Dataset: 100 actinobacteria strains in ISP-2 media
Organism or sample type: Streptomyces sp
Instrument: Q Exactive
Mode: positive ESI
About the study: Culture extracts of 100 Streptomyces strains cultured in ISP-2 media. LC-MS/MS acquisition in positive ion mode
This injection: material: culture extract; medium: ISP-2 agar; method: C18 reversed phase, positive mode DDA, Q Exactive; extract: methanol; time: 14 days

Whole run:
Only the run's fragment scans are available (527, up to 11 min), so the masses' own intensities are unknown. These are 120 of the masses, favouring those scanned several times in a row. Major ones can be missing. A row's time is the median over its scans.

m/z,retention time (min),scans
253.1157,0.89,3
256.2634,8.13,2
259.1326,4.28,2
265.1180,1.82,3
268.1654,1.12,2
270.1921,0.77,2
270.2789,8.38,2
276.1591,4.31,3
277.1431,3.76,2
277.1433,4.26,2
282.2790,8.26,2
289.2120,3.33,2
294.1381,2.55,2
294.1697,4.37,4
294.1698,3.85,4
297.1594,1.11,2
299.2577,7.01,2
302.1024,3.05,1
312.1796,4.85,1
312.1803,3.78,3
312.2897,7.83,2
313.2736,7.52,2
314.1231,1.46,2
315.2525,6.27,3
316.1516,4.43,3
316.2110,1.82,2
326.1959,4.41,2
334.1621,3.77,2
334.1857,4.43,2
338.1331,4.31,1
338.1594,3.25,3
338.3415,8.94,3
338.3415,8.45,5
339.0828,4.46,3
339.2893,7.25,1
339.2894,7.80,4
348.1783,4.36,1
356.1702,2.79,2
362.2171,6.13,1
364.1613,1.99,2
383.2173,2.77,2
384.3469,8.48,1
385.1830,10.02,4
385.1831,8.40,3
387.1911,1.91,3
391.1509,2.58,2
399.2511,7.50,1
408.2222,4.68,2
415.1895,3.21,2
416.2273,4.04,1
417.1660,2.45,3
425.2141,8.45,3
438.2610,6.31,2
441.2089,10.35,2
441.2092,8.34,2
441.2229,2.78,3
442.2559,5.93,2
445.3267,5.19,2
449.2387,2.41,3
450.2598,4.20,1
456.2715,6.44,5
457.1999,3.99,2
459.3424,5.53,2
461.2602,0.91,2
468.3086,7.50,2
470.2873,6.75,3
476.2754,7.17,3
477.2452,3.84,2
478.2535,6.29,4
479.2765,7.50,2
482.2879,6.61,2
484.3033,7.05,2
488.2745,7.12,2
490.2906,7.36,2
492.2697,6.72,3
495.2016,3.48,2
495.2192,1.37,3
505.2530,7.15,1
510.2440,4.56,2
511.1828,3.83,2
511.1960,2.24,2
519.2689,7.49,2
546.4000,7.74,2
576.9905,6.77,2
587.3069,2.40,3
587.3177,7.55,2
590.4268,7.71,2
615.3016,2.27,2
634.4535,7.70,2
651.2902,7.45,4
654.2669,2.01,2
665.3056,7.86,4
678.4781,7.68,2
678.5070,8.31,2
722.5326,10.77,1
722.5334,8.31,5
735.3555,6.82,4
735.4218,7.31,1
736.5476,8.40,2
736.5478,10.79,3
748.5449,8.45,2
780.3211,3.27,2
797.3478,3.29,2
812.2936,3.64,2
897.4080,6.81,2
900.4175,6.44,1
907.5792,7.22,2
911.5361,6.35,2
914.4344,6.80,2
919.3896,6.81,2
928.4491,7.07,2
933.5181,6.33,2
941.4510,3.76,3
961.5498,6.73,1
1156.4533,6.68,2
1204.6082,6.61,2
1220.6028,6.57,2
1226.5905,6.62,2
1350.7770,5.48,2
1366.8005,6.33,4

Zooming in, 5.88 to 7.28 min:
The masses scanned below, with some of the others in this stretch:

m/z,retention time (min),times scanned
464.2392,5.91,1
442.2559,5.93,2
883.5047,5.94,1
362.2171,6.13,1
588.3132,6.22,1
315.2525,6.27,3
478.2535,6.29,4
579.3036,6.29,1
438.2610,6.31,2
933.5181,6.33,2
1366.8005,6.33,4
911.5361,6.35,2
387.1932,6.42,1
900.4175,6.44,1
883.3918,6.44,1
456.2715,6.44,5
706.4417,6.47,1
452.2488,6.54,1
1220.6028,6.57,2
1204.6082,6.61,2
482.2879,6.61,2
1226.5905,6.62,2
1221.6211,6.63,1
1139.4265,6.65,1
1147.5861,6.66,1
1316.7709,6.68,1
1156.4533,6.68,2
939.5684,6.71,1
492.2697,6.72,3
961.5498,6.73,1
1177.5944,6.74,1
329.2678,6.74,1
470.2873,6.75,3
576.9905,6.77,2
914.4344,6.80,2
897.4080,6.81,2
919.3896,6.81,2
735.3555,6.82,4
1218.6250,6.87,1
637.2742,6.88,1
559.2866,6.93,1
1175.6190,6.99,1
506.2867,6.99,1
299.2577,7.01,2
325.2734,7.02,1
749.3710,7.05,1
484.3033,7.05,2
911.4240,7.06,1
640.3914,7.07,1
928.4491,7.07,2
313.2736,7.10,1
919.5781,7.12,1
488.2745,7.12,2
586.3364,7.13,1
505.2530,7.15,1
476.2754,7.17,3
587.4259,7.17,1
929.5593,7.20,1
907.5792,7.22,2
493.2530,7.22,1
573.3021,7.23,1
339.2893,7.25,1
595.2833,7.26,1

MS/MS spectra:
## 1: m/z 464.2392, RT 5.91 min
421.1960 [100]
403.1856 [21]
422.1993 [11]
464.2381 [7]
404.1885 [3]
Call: Tentatively the lipid LPE 14:0;O (C19H40NO8P, [M+Na]+). This ion alone may not settle the call. (p = 0.74).
Assigned peaks:
  403.1856: C17H33NaO7P+ (loss of C2H7NO)
  421.1960: C17H35NaO8P+ (loss of C2H5N)
  464.2381: C19H40NNaO8P+ (precursor)

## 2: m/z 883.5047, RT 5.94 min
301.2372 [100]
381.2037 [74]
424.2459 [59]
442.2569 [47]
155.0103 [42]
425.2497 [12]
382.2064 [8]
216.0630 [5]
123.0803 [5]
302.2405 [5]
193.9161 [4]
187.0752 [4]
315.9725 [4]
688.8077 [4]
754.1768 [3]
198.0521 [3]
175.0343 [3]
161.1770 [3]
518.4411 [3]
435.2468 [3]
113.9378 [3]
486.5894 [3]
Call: Elutes with scan 1, and the two masses fit one molecule, C19H40NO8P, as [M+Na]+ there and [2M+H]+ here. That would make the ion C38H81N2O16P2+.
Assigned peaks:
  155.0103: C3H8O5P+
  216.0630: C5H15NO6P+
  301.2372: C17H33O4+

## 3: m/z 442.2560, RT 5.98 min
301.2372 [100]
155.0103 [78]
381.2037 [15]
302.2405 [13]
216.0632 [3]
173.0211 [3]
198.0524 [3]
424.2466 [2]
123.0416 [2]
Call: Elutes with scan 1, and together they fit one molecule, C19H40NO8P, as [M+Na]+ there and [M+H]+ here. So this ion is probably C19H41NO8P+.
Assigned peaks:
  155.0103: C3H8O5P+
  301.2372: C17H33O4+
  381.2037: C17H34O7P+ (loss of C2H7NO)

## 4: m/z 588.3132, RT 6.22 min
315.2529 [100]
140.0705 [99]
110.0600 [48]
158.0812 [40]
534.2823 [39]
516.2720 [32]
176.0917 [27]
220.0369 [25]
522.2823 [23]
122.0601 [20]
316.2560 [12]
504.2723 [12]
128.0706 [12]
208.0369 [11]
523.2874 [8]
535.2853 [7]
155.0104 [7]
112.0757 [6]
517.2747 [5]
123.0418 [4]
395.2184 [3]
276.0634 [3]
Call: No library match. Tentative formulas, best first: C27H46N3O11+, score 0.15. Mass differences fit 3 H2O to 534.2823.

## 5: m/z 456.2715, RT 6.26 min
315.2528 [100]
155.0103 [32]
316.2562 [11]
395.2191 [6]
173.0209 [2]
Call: Ion formula C20H43NO8P+; adduct and structure open. (p = 1.00).
Assigned peaks:
  155.0103: C3H8O5P+
  315.2528: C18H35O4+
  395.2191: C18H36O7P+ (loss of C2H7NO)

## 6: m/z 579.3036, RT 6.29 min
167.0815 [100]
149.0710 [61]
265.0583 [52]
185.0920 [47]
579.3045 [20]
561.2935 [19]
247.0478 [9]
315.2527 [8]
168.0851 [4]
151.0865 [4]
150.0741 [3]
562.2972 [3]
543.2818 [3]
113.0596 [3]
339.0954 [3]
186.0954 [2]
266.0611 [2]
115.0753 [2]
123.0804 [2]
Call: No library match. Tentative formulas, best first: C28H43N4O9+, score 0.09. Mass differences fit H2O to 561.2935.

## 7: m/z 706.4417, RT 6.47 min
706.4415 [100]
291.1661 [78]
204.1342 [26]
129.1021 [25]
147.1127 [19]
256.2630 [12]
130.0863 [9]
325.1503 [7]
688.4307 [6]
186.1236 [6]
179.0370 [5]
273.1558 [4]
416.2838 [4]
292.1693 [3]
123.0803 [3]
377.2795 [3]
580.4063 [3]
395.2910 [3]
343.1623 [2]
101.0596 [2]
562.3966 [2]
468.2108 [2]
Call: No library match. Tentative formulas, best first: C41H60N3O7+, score 0.10. Low-mass fragments fit 147.1127 C6H15N2O2+.

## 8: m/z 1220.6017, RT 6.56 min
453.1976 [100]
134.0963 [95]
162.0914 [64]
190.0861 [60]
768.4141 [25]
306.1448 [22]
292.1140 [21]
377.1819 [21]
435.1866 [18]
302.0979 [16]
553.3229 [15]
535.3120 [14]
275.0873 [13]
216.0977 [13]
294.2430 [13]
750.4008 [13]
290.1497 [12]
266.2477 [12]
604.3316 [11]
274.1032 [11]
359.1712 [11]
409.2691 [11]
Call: C55H86N11O20+; most likely C55H85N11O20 as [M+H]+. No structure assigned. (p = 0.71).
Assigned peaks:
  134.0963: C9H12N+
  162.0914: C10H12NO+
  190.0861: C11H12NO2+
  216.0977: C8H14N3O4+
  266.2477: C17H32NO+
  290.1497: C15H20N3O3+
  294.2430: C18H32NO2+

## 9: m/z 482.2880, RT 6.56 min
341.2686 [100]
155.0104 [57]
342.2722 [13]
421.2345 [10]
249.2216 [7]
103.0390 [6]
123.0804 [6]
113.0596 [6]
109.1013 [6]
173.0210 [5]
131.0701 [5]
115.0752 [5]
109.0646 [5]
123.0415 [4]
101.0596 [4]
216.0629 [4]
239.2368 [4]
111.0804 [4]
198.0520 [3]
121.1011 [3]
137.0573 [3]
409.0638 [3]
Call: Ion formula C22H45NO8P+; adduct and structure open. (p = 0.99). Likely class: Glycerophospholipids.
Assigned peaks:
  103.0390: C4H7O3+
  109.0646: C7H9O+
  109.1013: C8H13+
  113.0596: C6H9O2+
  115.0752: C6H11O2+
  131.0701: C6H11O3+
  155.0104: C3H8O5P+
  173.0210: C3H10O6P+
  249.2216: C17H29O+
  341.2686: C20H37O4+
  421.2345: C20H38O7P+ (loss of C2H7NO)

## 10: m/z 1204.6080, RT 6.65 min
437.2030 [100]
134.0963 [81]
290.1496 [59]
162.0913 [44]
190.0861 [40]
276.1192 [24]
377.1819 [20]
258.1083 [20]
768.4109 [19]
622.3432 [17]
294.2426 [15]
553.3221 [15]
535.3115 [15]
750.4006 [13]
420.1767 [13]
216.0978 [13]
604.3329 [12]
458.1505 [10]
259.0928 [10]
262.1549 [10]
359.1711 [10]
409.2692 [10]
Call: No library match. Formula: undetermined. Low-mass fragments fit 134.0963 C9H12N+.

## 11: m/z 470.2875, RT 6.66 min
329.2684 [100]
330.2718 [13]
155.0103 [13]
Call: Ion formula C21H45NO8P+; adduct and structure open. (p = 1.00).
Assigned peaks:
  155.0103: C3H8O5P+
  329.2684: C19H37O4+

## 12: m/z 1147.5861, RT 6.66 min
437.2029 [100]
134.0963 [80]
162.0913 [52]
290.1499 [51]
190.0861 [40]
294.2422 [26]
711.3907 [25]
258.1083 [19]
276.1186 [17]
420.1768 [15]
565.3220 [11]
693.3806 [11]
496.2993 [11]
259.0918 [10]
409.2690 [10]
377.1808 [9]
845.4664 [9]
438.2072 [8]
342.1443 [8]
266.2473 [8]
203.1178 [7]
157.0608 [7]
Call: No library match. Formula: undetermined. Low-mass fragments fit 157.0608 C6H9N2O3+, 134.0963 C9H12N+.

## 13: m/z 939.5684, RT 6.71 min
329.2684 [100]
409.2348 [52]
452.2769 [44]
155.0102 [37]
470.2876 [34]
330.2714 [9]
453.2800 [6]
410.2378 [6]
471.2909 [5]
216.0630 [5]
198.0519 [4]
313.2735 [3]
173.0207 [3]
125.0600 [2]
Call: Ion formula C42H89N2O16P2+; adduct and structure open. (p = 0.94). Likely class: Glycerophospholipids.
Assigned peaks:
  155.0102: C3H8O5P+
  216.0630: C5H15NO6P+
  329.2684: C19H37O4+
  452.2769: C21H43NO7P+

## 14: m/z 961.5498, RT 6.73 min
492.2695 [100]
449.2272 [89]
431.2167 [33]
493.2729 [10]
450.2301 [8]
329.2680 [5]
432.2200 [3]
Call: Tentatively the lipid LPE 16:0;O (C21H44NO8P, [2M+Na]+). This ion alone may not settle the call. (p = 0.70)

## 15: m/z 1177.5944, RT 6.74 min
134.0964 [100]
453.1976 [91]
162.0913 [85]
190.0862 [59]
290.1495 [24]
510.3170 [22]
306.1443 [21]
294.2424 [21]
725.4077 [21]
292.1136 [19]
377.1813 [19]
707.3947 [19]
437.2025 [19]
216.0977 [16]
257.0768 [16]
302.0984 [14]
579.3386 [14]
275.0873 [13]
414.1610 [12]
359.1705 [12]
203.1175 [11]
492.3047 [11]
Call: Tentatively Lipopeptin A, CCC(C)CCCCCCCCCCC(=O)NC1C(=O)NC(CC(=O)O)C(=O)NC(CO)C(=O)NC(CO)C(=O)N(C)C(CC(N)=O)C(=O)N(C)C(Cc2ccccc2)C(=O)NC(C(O)CC(N)=O)C(=O)NC(CCC(=O)O)C(=O)OC1C or a related isomer (C54H84N10O19, [M+H]+). (p = 0.52). Likely class: Peptidomimetics.
Assigned peaks:
  134.0964: C9H12N+
  162.0913: C10H12NO+
  190.0862: C11H12NO2+
  203.1175: C12H15N2O+
  216.0977: C8H14N3O4+
  290.1495: C15H20N3O3+
  294.2424: C18H32NO2+
  306.1443: C15H20N3O4+
Chance of each structure for C54H84N10O19 [M+H]+:
  Lipopeptin A, CCC(C)CCCCCCCCCCC(=O)NC1C(=O)NC(CC(=O)O)C(=O)NC(CO)C(=O)NC(CO)C(=O)N(C)C(CC(N)=O)C(=O)N(C)C(Cc2ccccc2)C(=O)NC(C(O)CC(N)=O)C(=O)NC(CCC(=O)O)C(=O)OC1C (0.16)
  none of these (0.84)

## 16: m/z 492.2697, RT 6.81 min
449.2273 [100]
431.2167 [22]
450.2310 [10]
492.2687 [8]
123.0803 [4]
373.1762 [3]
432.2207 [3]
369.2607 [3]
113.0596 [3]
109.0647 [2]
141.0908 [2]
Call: Comes out with scan 14, and together they fit one molecule, C21H44NO8P, as [2M+Na]+ there and [M+Na]+ here. Tentatively the lipid LPE 16:0;O (C21H44NO8P, [M+Na]+). (p = 0.82).
Assigned peaks:
  431.2167: C19H37NaO7P+ (loss of C2H7NO)
  449.2273: C19H39NaO8P+ (loss of C2H5N)
  492.2687: C21H44NNaO8P+ (precursor)

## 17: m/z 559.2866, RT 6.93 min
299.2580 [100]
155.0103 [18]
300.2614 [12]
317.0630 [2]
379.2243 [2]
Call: Ion formula C24H48O12P+; adduct and structure open. (p = 0.99). Likely class: Glycerophospholipids.
Assigned peaks:
  155.0103: C3H8O5P+
  299.2580: C18H35O3+

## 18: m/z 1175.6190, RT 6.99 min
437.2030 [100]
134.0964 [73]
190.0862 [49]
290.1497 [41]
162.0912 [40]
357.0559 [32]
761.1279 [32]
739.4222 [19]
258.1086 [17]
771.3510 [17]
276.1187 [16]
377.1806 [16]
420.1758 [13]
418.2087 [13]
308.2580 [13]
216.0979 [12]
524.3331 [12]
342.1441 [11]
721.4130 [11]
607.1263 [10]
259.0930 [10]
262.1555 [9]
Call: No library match. Formula: undetermined. Low-mass fragments fit 134.0964 C9H12N+.

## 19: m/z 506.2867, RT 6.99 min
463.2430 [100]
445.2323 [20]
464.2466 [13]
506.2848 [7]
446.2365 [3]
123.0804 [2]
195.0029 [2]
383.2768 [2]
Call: Tentatively the lipid LPE 17:0;O (C22H46NO8P, [M+Na]+). (p = 0.76).
Assigned peaks:
  445.2323: C20H39NaO7P+ (loss of C2H7NO)
  463.2430: C20H41NaO8P+ (loss of C2H5N)
  506.2848: C22H46NNaO8P+ (precursor)

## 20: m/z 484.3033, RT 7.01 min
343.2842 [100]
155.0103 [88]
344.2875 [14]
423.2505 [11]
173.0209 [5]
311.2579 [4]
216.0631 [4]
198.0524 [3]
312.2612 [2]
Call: Comes out with scan 19, and together they fit one molecule, C22H46NO8P, as [M+Na]+ there and [M+H]+ here. That would make the ion C22H47NO8P+.
Assigned peaks:
  155.0103: C3H8O5P+
  173.0209: C3H10O6P+
  311.2579: C19H35O3+
  343.2842: C20H39O4+
  423.2505: C20H40O7P+ (loss of C2H7NO)

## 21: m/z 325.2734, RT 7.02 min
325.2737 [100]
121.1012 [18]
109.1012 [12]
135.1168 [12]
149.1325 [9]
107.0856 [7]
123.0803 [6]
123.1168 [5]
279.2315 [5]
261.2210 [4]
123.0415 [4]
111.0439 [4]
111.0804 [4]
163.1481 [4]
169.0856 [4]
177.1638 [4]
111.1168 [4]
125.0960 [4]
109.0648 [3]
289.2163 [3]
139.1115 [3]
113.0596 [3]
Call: Ion formula C20H37O3+; adduct and structure open. (p = 0.98).
Assigned peaks:
  107.0856: C8H11+
  109.0648: C7H9O+
  109.1012: C8H13+
  111.0439: C6H7O2+
  111.0804: C7H11O+
  111.1168: C8H15+
  113.0596: C6H9O2+
  121.1012: C9H13+
  123.1168: C9H15+
  125.0960: C8H13O+
  135.1168: C10H15+
  139.1115: C9H15O+
  149.1325: C11H17+
  163.1481: C12H19+
  169.0856: C9H13O3+
  177.1638: C13H21+
  261.2210: C18H29O+
  279.2315: C18H31O2+ (loss of C2H6O)
  325.2737: C20H37O3+ (precursor)

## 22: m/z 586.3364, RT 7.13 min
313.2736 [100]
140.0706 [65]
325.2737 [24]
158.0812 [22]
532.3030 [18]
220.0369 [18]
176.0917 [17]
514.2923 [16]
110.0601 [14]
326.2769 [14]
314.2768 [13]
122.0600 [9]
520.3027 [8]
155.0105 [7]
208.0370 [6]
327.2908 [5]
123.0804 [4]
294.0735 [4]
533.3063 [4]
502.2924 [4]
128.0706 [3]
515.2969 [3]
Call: C26H53NO11P+; most likely C26H52NO11P as [M+H]+. No structure assigned. (p = 0.75). Likely class: Glycerophospholipids.
Assigned peaks:
  110.0601: C6H8NO+
  122.0600: C7H8NO+
  140.0706: C7H10NO2+
  155.0105: C3H8O5P+
  158.0812: C7H12NO3+
  176.0917: C7H14NO4+
  208.0370: C6H11NO5P+
  220.0369: C7H11NO5P+
  294.0735: C10H17NO7P+
  313.2736: C19H37O3+
  325.2737: C20H37O3+
  327.2908: C20H39O3+
  514.2923: C26H45NO7P+
  520.3027: C25H47NO8P+
  532.3030: C26H47NO8P+ (loss of 3 H2O)

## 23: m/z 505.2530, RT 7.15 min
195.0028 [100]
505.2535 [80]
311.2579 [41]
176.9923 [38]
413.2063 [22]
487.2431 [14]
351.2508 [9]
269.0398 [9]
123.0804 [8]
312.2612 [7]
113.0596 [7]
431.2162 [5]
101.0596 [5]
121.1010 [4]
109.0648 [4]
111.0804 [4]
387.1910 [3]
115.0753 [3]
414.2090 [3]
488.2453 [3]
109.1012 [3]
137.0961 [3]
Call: Lipid LPG 16:1 (C22H43O9P, [M+Na]+); chains and positions are not fixed. (p = 0.95).
Assigned peaks:
  101.0596: C5H9O2+
  113.0596: C6H9O2+
  121.1010: C9H13+
  176.9923: C3H7NaO5P+
  195.0028: C3H9NaO6P+
  311.2579: C19H35O3+
  351.2508: C19H36NaO4+
  413.2063: C19H35NaO6P+ (loss of C3H8O3)
  431.2162: C19H37NaO7P+ (loss of C3H6O2)
  487.2431: C22H41NaO8P+ (loss of H2O)
  505.2535: C22H43NaO9P+ (precursor)

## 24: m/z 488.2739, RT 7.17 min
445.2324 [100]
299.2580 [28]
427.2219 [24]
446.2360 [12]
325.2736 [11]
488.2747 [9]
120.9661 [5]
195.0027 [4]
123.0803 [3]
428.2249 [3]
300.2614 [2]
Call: C22H44NNaO7P+; most likely C22H44NO7P as [M+Na]+. No structure assigned. (p = 0.96). Likely class: Glycerophospholipids.
Assigned peaks:
  195.0027: C3H9NaO6P+
  299.2580: C18H35O3+
  325.2736: C20H37O3+
  427.2219: C20H37NaO6P+ (loss of C2H7NO)
  445.2324: C20H39NaO7P+ (loss of C2H5N)
  488.2747: C22H44NNaO7P+ (precursor)

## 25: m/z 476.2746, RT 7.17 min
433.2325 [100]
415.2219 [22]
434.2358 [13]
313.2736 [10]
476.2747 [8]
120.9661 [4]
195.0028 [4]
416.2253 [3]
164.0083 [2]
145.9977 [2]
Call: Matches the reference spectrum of LPE 16:0: C21H44NO7P, ion [M+Na]+. Compound class: lysophosphatidylethanolamine.
Assigned peaks:
  145.9977: C2H6NNaO3P+
  164.0083: C2H8NNaO4P+
  195.0028: C3H9NaO6P+
  313.2736: C19H37O3+
  415.2219: C19H37NaO6P+ (loss of C2H7NO)
  433.2325: C19H39NaO7P+ (loss of C2H5N)
  476.2747: C21H44NNaO7P+ (precursor)

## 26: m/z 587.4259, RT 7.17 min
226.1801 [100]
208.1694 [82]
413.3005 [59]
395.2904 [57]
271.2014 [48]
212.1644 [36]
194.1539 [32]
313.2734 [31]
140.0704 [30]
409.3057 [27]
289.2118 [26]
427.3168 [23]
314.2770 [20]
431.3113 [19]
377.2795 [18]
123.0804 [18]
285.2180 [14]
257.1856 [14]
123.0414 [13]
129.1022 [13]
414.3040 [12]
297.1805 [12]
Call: C31H59N2O8+; most likely C31H58N2O8 as [M+H]+. No structure assigned. (p = 0.98). Likely class: Carboxylic acids and derivatives.
Assigned peaks:
  129.1022: C6H13N2O+
  140.0704: C7H10NO2+
  194.1539: C12H20NO+
  208.1694: C13H22NO+
  212.1644: C12H22NO2+
  226.1801: C13H24NO2+
  257.1856: C13H25N2O3+
  271.2014: C14H27N2O3+
  285.2180: C15H29N2O3+
  289.2118: C14H29N2O4+
  297.1805: C15H25N2O4+
  313.2734: C19H37O3+
  395.2904: C22H39N2O4+
  409.3057: C23H41N2O4+
  413.3005: C22H41N2O5+
  427.3168: C23H43N2O5+
  431.3113: C22H43N2O6+

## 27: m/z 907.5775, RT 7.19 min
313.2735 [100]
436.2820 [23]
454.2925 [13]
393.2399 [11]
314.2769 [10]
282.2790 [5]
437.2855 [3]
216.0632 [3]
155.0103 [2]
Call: Ion formula C42H89N2O14P2+; adduct and structure open. (p = 0.99). Likely class: Glycerophospholipids.
Assigned peaks:
  282.2790: C18H36NO+
  313.2735: C19H37O3+
  436.2820: C21H43NO6P+
  454.2925: C21H45NO7P+

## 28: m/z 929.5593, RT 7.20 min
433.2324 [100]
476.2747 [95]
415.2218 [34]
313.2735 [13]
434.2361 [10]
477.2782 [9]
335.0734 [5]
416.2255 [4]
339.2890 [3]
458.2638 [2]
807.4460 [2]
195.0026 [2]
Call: Elutes with scan 25, and together they fit one molecule, C21H44NO7P, as [M+Na]+ there and [2M+Na]+ here. That would make the ion C42H88N2NaO14P2+.

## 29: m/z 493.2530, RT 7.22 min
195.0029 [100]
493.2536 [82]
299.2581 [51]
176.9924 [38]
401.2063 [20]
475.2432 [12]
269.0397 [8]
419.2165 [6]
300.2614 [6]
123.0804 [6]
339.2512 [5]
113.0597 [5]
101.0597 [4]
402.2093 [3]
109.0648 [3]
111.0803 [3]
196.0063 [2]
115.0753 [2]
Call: Lipid LPG 15:0 (C21H43O9P, [M+Na]+); chains and positions are not fixed. (p = 0.92).
Assigned peaks:
  101.0597: C5H9O2+
  113.0597: C6H9O2+
  176.9924: C3H7NaO5P+
  195.0029: C3H9NaO6P+
  269.0397: C6H15NaO8P+
  299.2581: C18H35O3+
  401.2063: C18H35NaO6P+ (loss of C3H8O3)
  419.2165: C18H37NaO7P+ (loss of C3H6O2)
  475.2432: C21H41NaO8P+ (loss of H2O)
  493.2536: C21H43NaO9P+ (precursor)

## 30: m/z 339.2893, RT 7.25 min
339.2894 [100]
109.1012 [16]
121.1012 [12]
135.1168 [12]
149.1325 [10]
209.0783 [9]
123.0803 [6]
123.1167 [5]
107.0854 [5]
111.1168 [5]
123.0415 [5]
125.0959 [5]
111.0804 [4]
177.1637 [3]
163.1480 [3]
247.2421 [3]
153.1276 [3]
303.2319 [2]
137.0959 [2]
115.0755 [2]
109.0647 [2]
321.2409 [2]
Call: Ion formula C21H39O3+; adduct and structure open. (p = 1.00).
Assigned peaks:
  107.0854: C8H11+
  109.0647: C7H9O+
  109.1012: C8H13+
  111.0804: C7H11O+
  111.1168: C8H15+
  115.0755: C6H11O2+
  121.1012: C9H13+
  123.1167: C9H15+
  125.0959: C8H13O+
  135.1168: C10H15+
  137.0959: C9H13O+
  149.1325: C11H17+
  153.1276: C10H17O+
  163.1480: C12H19+
  177.1637: C13H21+
  247.2421: C18H31+ (loss of C3H8O3)
  339.2894: C21H39O3+ (precursor)

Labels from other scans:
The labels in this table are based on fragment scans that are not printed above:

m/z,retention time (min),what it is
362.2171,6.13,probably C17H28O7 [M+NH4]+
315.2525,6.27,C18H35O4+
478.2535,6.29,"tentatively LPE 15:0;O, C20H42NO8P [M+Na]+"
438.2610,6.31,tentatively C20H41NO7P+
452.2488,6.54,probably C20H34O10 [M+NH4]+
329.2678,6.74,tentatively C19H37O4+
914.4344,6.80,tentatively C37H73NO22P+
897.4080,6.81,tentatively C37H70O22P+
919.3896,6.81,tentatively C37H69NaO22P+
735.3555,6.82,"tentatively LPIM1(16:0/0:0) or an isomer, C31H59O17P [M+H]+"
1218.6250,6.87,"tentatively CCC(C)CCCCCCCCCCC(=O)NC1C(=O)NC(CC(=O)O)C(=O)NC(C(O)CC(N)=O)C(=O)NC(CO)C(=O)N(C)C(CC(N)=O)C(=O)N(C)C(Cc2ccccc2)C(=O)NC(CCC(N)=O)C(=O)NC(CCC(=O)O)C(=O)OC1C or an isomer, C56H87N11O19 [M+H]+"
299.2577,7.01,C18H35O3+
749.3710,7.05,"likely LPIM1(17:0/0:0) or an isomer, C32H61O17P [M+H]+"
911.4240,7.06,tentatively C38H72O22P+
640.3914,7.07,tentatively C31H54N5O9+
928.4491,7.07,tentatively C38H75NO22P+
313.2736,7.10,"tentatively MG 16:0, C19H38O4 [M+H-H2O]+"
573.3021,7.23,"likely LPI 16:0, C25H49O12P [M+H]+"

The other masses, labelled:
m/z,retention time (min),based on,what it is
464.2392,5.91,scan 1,"tentatively LPE 14:0;O, C19H40NO8P [M+Na]+"
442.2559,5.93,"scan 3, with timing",probably [M+H]+ of the molecule that gives 464.2392 (tentatively LPE 14:0;O)
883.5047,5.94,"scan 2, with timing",probably [2M+H]+ of the molecule that gives 464.2392 (tentatively LPE 14:0;O)
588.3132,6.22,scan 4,no label
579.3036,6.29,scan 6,no label
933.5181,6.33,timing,probably [2M+Na]+ of the molecule that gives 478.2535 (tentatively LPE 15:0;O)
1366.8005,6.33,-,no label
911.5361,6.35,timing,probably [2M+H]+ of the molecule that gives 478.2535 (tentatively LPE 15:0;O)
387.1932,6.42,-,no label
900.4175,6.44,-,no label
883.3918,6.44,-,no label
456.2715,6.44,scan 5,C20H43NO8P+
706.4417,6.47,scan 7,no label
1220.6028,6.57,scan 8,probably C55H85N11O20 [M+H]+
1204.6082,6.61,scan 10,no label
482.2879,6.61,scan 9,C22H45NO8P+
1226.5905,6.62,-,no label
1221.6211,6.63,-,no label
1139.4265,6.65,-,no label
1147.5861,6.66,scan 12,no label
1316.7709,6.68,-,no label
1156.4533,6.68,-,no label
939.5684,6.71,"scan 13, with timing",probably [2M+H]+ of the molecule that gives 492.2697 (tentatively LPE 16:0;O)
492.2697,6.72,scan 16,"tentatively LPE 16:0;O, C21H44NO8P [M+Na]+"
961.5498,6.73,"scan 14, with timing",probably [2M+Na]+ of the molecule that gives 492.2697 (tentatively LPE 16:0;O)
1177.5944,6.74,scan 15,"tentatively Lipopeptin A or an isomer, C54H84N10O19 [M+H]+"
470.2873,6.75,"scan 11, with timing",probably [M+H]+ of the molecule that gives 492.2697 (tentatively LPE 16:0;O)
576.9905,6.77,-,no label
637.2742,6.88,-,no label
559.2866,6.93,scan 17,C24H48O12P+
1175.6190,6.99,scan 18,no label
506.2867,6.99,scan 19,"tentatively LPE 17:0;O, C22H46NO8P [M+Na]+"
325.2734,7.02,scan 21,C20H37O3+
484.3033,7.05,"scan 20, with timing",probably [M+H]+ of the molecule that gives 506.2867 (tentatively LPE 17:0;O)
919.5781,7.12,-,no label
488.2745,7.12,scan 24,probably C22H44NO7P [M+Na]+
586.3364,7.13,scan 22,probably C26H52NO11P [M+H]+
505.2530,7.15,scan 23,"LPG 16:1, C22H43O9P [M+Na]+"
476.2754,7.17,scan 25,"putatively LPE 16:0, C21H44NO7P [M+Na]+"
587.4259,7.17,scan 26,probably C31H58N2O8 [M+H]+
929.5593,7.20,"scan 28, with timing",probably [2M+Na]+ of the molecule that gives 476.2754 (putatively LPE 16:0)
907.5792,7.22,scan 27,C42H89N2O14P2+
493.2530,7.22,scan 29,"LPG 15:0, C21H43O9P [M+Na]+"
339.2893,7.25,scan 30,C21H39O3+
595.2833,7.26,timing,probably [M+Na]+ of the molecule that gives 573.3021 (likely LPI 16:0)

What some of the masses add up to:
- At 5.91 min, 3 masses probably come from one molecule, tentatively LPE 14:0;O (C19H40NO8P): 464.2392 [M+Na]+, 442.2559 [M+H]+ and 883.5047 [2M+H]+.
- At 6.29 min, 3 masses probably come from one molecule, tentatively LPE 15:0;O (C20H42NO8P): 478.2535 [M+Na]+, 911.5361 [2M+H]+ and 933.5181 [2M+Na]+.
- At 6.72 min, 4 masses probably come from one molecule, tentatively LPE 16:0;O (C21H44NO8P): 492.2697 [M+Na]+, 470.2873 [M+H]+, 939.5684 [2M+H]+ and 961.5498 [2M+Na]+.
- At 6.99 min, 2 masses probably come from one molecule, tentatively LPE 17:0;O (C22H46NO8P): 506.2867 [M+Na]+ and 484.3033 [M+H]+.
- At 7.17 min, 2 masses probably come from one molecule, putatively LPE 16:0 (C21H44NO7P): 476.2754 [M+Na]+ and 929.5593 [2M+Na]+.
- At 7.23 min, 2 masses probably come from one molecule, likely LPI 16:0 (C25H49O12P): 573.3021 [M+H]+ and 595.2833 [M+Na]+.